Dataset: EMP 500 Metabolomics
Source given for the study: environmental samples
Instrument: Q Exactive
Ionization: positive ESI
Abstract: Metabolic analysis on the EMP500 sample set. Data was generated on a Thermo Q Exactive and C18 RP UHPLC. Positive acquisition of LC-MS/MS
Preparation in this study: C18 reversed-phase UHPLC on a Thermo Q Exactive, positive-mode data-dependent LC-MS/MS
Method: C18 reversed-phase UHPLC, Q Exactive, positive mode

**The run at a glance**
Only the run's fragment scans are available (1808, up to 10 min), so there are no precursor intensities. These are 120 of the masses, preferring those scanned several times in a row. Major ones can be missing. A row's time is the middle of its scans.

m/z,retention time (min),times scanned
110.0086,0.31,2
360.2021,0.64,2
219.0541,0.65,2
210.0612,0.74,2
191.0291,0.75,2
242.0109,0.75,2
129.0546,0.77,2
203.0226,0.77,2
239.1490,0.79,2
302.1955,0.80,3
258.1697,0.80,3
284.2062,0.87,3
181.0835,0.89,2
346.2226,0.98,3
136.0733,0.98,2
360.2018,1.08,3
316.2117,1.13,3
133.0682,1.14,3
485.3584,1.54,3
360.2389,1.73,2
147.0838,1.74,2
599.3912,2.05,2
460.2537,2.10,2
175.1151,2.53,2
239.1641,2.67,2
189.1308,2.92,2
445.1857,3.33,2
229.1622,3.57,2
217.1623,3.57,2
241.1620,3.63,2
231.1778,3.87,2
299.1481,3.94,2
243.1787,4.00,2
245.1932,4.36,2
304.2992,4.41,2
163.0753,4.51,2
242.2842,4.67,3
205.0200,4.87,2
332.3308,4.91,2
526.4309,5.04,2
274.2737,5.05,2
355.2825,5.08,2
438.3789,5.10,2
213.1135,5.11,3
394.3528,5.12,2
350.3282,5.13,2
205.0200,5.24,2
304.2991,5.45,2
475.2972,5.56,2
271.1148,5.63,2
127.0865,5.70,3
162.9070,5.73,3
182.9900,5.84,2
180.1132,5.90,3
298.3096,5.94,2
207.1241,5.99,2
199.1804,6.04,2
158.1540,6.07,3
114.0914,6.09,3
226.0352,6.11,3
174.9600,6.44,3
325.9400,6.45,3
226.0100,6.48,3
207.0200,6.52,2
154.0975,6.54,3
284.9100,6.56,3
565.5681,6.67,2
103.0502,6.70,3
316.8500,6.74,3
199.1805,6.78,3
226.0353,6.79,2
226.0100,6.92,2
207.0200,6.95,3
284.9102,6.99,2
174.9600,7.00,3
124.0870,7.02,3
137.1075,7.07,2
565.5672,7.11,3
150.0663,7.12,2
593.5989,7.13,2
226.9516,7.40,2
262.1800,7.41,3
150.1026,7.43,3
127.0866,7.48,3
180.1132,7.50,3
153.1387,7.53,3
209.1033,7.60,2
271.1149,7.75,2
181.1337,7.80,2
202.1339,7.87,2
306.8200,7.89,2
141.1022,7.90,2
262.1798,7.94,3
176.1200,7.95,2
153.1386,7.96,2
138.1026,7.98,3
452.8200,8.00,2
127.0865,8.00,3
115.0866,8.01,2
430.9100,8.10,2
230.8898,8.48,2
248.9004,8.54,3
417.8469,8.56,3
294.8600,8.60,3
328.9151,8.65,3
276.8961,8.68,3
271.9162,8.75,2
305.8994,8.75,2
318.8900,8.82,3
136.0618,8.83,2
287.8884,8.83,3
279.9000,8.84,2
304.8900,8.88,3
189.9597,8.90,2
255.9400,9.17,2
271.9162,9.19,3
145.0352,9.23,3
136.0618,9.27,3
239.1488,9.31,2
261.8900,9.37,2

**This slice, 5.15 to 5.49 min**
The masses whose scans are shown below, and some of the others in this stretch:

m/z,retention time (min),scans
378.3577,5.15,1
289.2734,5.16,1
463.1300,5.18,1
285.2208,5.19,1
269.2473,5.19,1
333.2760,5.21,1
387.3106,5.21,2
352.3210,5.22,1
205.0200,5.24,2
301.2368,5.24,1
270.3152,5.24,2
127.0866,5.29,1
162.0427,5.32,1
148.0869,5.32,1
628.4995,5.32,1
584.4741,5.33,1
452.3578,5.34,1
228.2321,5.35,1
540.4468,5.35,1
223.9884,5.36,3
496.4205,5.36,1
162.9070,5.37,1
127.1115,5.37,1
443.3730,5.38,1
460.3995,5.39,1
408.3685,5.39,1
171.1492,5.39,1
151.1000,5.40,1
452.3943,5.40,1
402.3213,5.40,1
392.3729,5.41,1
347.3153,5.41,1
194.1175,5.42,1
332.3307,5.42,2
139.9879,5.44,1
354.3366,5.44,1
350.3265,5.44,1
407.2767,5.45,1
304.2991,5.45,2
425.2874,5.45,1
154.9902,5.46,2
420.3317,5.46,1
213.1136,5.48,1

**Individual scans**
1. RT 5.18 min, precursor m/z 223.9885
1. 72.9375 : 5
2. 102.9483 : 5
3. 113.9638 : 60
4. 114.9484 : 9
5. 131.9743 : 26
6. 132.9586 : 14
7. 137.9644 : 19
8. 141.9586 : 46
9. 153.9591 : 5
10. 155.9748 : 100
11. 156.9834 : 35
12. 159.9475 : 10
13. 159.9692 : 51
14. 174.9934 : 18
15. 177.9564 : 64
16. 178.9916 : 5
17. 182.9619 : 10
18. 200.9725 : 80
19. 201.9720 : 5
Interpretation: Reads as inorganic or metal-containing ion.

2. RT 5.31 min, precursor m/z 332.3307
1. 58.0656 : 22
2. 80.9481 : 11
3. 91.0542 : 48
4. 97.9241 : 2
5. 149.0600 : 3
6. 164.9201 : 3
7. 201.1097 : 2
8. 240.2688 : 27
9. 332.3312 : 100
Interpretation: Likely Benzyl-dimethyl-tetradecylammonium, CCCCCCCCCCCCCC[N+](C)(C)Cc1ccccc1 or a close isomer (C23H42N, [M]+).
Peak formulas, by exact mass: 332.3312 precursor; 240.2688 C16H34N+; 91.0542 C7H7+; 58.0656 C3H8N+

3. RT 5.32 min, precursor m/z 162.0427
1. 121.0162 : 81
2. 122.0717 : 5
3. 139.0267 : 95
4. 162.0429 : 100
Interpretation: Probably not a sample metabolite as such: calcium adduct ion, CaC2H10N4O2+.

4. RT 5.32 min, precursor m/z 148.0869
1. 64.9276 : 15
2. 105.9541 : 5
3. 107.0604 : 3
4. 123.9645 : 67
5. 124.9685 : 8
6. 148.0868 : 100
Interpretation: Tentative composition C8H10N3+. This scan alone may not settle the call.

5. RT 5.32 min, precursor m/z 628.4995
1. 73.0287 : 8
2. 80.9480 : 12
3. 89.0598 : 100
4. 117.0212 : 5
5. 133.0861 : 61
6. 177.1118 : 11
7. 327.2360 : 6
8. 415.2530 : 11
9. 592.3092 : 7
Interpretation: Tentatively CCCCCCCCCCCCCCOCCOCCOCCOCCOCCOCCOCCOCCOCCO or a related isomer (C32H66O10, [M+NH4]+).
Peak formulas, by exact mass: 415.2530 C18H39O10+; 177.1118 C8H17O4+; 133.0861 C6H13O3+; 89.0598 C4H9O2+; 73.0287 C3H5O2+

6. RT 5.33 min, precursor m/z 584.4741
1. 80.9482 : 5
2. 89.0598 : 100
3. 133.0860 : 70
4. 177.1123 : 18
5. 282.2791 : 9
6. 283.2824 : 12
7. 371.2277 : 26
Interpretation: Tentatively CCCCCCCCCCCCCCOCCOCCOCCOCCOCCOCCOCCOCCO or a related isomer (C30H62O9, [M+NH4]+).
Peak formulas, by exact mass: 371.2277 C16H35O9+; 282.2791 C18H36NO+; 177.1123 C8H17O4+; 133.0860 C6H13O3+; 89.0598 C4H9O2+

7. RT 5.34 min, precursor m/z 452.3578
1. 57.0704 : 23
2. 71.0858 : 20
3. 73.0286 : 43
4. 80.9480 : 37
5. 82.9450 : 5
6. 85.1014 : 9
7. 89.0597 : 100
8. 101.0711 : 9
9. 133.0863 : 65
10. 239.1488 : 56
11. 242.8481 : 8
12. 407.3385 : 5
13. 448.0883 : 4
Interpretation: C23H50NO7+; most likely C23H46O7 as [M+NH4]+. No structure assigned.
Candidates for C23H46O7 [M+NH4]+, with the chance of each: CCCCCCCCCCCCOCCOCCOCCOCCOCCOC=O (in silico) 0.09; C=CCCCCCCCCCOCCOCCOCCOCCOCCOCCO 0.07; something else 0.84
Peak formulas, by exact mass: 407.3385 C22H47O6+; 239.1488 C10H23O6+; 133.0863 C6H13O3+; 89.0597 C4H9O2+; 85.1014 C6H13+; 73.0286 C3H5O2+; 71.0858 C5H11+; 57.0704 C4H9+

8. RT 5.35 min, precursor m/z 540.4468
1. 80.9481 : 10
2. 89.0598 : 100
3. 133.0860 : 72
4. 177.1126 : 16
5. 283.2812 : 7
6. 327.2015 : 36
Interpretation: Tentatively CCCCCCCCCCCCCCOCCOCCOCCOCCOCCOCCOCCO or a related isomer (C28H58O8, [M+NH4]+).
Peak formulas, by exact mass: 327.2015 C14H31O8+

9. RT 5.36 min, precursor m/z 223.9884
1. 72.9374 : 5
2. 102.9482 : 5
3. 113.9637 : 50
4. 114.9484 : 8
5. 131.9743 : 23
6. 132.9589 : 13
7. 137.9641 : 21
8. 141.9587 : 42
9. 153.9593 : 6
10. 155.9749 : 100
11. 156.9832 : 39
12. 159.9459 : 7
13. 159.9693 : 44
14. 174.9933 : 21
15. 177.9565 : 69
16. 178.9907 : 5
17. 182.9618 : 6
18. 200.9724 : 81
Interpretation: Reads as inorganic or metal-containing ion.

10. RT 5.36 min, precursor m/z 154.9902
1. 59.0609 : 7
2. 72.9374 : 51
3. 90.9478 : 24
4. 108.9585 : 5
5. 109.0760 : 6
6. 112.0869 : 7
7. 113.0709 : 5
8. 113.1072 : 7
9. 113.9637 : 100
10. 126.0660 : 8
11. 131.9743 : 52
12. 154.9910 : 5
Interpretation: Reads as inorganic or metal-containing ion.

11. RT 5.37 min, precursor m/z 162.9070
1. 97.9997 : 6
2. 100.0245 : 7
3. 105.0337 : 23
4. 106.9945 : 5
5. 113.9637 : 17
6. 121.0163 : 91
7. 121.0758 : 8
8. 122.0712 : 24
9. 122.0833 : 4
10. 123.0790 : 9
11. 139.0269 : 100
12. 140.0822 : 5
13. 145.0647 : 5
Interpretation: No formula scored well. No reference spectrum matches.

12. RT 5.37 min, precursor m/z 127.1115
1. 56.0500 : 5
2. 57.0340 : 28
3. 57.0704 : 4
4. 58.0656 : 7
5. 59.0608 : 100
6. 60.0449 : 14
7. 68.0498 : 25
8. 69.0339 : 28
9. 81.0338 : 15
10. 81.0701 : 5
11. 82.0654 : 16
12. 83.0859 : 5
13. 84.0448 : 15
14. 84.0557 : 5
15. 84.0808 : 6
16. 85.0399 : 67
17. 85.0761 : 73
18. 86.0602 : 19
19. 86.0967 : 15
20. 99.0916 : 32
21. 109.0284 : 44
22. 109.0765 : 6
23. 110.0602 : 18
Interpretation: Fragments with one fitting formula: 99.0916 C5H11N2+, 86.0967 C5H12N+, 85.0761 C4H9N2+, 84.0808 C5H10N+, 82.0654 C5H8N+, 81.0701 C6H9+, 69.0339 C4H5O+, 68.0498 C4H6N+, 59.0608 C2H7N2+, 58.0656 C3H8N+, 57.0340 C3H5O+, 56.0500 C3H6N+. No formula scored well. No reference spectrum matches.

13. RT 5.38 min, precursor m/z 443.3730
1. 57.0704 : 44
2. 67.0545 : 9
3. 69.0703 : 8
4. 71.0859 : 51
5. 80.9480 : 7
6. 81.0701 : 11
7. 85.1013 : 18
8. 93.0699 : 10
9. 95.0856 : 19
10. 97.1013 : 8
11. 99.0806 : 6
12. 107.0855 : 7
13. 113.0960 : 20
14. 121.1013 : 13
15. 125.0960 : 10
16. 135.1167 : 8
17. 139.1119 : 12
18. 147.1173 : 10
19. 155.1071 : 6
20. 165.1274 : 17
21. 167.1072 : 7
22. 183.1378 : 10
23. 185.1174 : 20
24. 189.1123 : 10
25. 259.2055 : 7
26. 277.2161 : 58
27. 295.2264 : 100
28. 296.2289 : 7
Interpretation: Tentative composition C26H51O5+. This ion alone may not settle the call.
Peak formulas, by exact mass: 189.1123 C9H17O4+; 185.1174 C10H17O3+; 183.1378 C11H19O2+; 167.1072 C10H15O2+; 165.1274 C11H17O+; 155.1071 C9H15O2+; 147.1173 C11H15+; 139.1119 C9H15O+; 135.1167 C10H15+; 125.0960 C8H13O+; 121.1013 C9H13+; 113.0960 C7H13O+; 107.0855 C8H11+; 99.0806 C6H11O+; 97.1013 C7H13+; 95.0856 C7H11+; 93.0699 C7H9+; 85.1013 C6H13+; 81.0701 C6H9+; 71.0859 C5H11+; 69.0703 C5H9+; 67.0545 C5H7+; 57.0704 C4H9+

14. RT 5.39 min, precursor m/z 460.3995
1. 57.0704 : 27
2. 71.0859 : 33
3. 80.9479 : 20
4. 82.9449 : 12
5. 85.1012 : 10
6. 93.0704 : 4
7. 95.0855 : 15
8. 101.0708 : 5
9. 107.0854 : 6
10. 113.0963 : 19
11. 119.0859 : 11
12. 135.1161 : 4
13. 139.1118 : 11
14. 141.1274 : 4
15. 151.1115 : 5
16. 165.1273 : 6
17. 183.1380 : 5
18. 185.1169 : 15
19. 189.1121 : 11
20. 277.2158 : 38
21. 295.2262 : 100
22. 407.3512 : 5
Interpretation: Tentative composition C26H54NO5+. This ion alone may not settle the call. Much of the strong signal is not assigned to this ion.

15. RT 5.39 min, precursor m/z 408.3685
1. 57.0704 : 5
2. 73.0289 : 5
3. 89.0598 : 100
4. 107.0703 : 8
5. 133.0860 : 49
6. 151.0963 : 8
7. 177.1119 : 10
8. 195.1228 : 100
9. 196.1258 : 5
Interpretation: Tentatively 2-[2-[2-(2-tetradecoxyethoxy)ethoxy]ethoxy]ethanol, CCCCCCCCCCCCCCOCCOCCOCCOCCO or a related isomer (C22H46O5, [M+NH4]+).
Peak formulas, by exact mass: 195.1228 C8H19O5+; 151.0963 C6H15O4+; 107.0703 C4H11O3+; 73.0289 C3H5O2+; 57.0704 C4H9+

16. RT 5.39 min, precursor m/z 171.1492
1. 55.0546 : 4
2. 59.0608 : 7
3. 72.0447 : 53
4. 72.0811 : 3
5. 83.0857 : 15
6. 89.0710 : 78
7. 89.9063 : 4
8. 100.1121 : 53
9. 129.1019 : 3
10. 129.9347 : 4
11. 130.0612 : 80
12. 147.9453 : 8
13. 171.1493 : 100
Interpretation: C9H19N2O+; most likely C9H18N2O as [M+H]+. No structure assigned.
Peak formulas, by exact mass: 171.1493 precursor; 129.1019 C6H13N2O+; 100.1121 C6H14N+; 89.0710 C3H9N2O+; 83.0857 C6H11+; 72.0811 C4H10N+; 72.0447 C3H6NO+; 59.0608 C2H7N2+; 55.0546 C4H7+

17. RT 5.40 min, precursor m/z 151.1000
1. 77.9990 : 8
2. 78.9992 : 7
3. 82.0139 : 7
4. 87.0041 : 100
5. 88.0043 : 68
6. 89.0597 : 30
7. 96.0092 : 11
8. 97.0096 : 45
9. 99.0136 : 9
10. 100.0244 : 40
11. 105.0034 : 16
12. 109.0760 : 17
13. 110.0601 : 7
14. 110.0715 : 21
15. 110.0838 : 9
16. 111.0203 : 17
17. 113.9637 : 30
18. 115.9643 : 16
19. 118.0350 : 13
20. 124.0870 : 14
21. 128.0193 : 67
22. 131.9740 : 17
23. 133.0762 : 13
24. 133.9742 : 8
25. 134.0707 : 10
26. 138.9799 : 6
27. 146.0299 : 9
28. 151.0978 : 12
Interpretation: Fragments with one fitting formula: 110.0601 C6H8NO+. No formula scored well. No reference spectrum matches.

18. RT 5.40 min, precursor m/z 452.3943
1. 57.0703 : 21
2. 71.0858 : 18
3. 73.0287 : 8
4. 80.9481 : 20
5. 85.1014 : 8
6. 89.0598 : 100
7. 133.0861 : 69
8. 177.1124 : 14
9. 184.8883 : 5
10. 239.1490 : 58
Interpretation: Likely CCCCCCCCCCCCCCOCCOCCOCCOCCOCCO or a close isomer (C24H50O6, [M+NH4]+).
Peak formulas, by exact mass: 239.1490 C10H23O6+; 85.1014 C6H13+; 73.0287 C3H5O2+; 71.0858 C5H11+; 57.0703 C4H9+

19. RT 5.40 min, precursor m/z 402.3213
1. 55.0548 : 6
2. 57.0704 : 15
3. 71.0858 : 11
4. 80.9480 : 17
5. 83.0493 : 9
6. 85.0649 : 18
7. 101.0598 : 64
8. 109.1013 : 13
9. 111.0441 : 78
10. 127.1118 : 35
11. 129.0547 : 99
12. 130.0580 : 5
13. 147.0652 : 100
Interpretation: C22H44NO5+; most likely C22H40O5 as [M+NH4]+. No structure assigned.
Peak formulas, by exact mass: 147.0652 C6H11O4+; 129.0547 C6H9O3+; 127.1118 C8H15O+; 111.0441 C6H7O2+; 109.1013 C8H13+; 101.0598 C5H9O2+; 85.0649 C5H9O+; 83.0493 C5H7O+; 71.0858 C5H11+; 57.0704 C4H9+; 55.0548 C4H7+

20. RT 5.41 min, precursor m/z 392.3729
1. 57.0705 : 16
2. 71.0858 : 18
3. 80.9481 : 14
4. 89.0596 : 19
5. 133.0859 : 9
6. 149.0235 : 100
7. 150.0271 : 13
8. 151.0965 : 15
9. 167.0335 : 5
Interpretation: C22H50NO4+; most likely C22H46O4 as [M+NH4]+. No structure assigned.

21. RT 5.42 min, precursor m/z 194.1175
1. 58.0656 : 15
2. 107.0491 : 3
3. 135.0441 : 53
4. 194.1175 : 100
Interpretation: C11H16NO2+; most likely C11H16NO2 as [M]+. No structure assigned.
Candidates for C11H16NO2 [M]+, with the chance of each: (4-carboxyphenyl)methyl-trimethylazanium, C[N+](C)(C)Cc1ccc(C(=O)O)cc1 0.57; (3-carboxyphenyl)methyl-trimethylazanium, C[N+](C)(C)Cc1cccc(C(=O)O)c1 0.06; something else 0.37
Peak formulas, by exact mass: 194.1175 precursor; 135.0441 C8H7O2+; 107.0491 C7H7O+; 58.0656 C3H8N+

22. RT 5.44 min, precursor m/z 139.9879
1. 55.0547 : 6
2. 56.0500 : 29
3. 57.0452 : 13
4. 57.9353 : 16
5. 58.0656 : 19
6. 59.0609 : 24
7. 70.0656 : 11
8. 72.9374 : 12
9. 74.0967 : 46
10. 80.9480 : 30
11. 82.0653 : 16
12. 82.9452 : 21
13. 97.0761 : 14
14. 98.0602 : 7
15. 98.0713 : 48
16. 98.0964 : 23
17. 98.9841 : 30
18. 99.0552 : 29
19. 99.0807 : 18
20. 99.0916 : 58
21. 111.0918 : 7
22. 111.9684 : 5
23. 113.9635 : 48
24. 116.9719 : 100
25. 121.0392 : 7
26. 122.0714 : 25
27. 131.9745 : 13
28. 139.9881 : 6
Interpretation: Reads as inorganic or metal-containing ion. This scan alone may not settle the call.

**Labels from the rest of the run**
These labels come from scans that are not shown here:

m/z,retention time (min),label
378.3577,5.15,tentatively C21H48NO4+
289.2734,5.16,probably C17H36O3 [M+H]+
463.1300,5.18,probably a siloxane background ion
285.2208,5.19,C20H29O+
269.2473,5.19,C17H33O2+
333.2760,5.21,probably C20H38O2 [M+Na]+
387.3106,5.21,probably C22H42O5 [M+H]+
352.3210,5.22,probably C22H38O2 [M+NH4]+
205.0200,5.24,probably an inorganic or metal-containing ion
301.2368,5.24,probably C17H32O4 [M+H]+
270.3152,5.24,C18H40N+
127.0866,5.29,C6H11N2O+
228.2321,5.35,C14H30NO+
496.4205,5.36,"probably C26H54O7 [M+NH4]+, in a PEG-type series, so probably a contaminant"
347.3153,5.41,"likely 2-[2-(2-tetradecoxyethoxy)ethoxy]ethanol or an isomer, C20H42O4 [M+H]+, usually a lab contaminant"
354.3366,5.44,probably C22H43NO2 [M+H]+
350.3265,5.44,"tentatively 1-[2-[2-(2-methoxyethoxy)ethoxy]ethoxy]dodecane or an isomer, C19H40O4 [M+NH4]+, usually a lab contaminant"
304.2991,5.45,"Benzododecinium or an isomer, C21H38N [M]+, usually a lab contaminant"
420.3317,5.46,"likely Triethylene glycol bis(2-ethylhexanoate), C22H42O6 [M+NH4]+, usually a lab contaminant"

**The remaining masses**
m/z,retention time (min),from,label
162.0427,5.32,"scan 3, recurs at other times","probably a calcium adduct ion (perhaps background, or a peak's tail)"
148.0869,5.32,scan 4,tentatively C8H10N3+
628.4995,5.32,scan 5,"tentatively CCCCCCCCCCCCCCOCCOCCOCCOCCOCCOCCOCCOCCOCCO or an isomer, C32H66O10 [M+NH4]+, usually a lab contaminant"
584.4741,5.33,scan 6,"tentatively CCCCCCCCCCCCCCOCCOCCOCCOCCOCCOCCOCCOCCO or an isomer, C30H62O9 [M+NH4]+, usually a lab contaminant"
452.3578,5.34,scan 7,probably C23H46O7 [M+NH4]+
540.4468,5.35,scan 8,"tentatively CCCCCCCCCCCCCCOCCOCCOCCOCCOCCOCCOCCO or an isomer, C28H58O8 [M+NH4]+, usually a lab contaminant"
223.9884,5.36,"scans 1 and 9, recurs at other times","probably an inorganic or metal-containing ion (perhaps background, or a peak's tail)"
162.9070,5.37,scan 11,no label
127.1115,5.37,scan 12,no label
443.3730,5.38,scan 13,tentatively C26H51O5+
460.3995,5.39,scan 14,tentatively C26H54NO5+ (the spectrum may be mixed)
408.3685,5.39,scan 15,"tentatively 2-[2-[2-(2-tetradecoxyethoxy)ethoxy]ethoxy]ethanol or an isomer, C22H46O5 [M+NH4]+, usually a lab contaminant"
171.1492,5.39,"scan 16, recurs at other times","probably C9H18N2O [M+H]+ (perhaps background, or a peak's tail)"
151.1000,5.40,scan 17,no label
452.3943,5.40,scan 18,"likely CCCCCCCCCCCCCCOCCOCCOCCOCCOCCO or an isomer, C24H50O6 [M+NH4]+, usually a lab contaminant"
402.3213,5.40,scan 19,probably C22H40O5 [M+NH4]+
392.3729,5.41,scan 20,probably C22H46O4 [M+NH4]+
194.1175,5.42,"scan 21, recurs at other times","probably C11H16NO2 [M]+ (perhaps background, or a peak's tail)"
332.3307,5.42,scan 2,"likely Benzyl-dimethyl-tetradecylammonium or an isomer, C23H42N [M]+, usually a lab contaminant"
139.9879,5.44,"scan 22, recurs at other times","probably an inorganic or metal-containing ion (perhaps background, or a peak's tail)"
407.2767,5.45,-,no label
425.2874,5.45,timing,"probably [M+Na]+ of the molecule that gives 420.3317 (likely Triethylene glycol bis(2-ethylhexanoate)), usually a lab contaminant"
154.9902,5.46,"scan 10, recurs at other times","probably an inorganic or metal-containing ion (perhaps background, or a peak's tail)"
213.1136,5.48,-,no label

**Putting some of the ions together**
- At 5.46 min, 2 masses probably come from one molecule, likely Triethylene glycol bis(2-ethylhexanoate) (C22H42O6), usually a lab contaminant: 420.3317 [M+NH4]+ and 425.2874 [M+Na]+.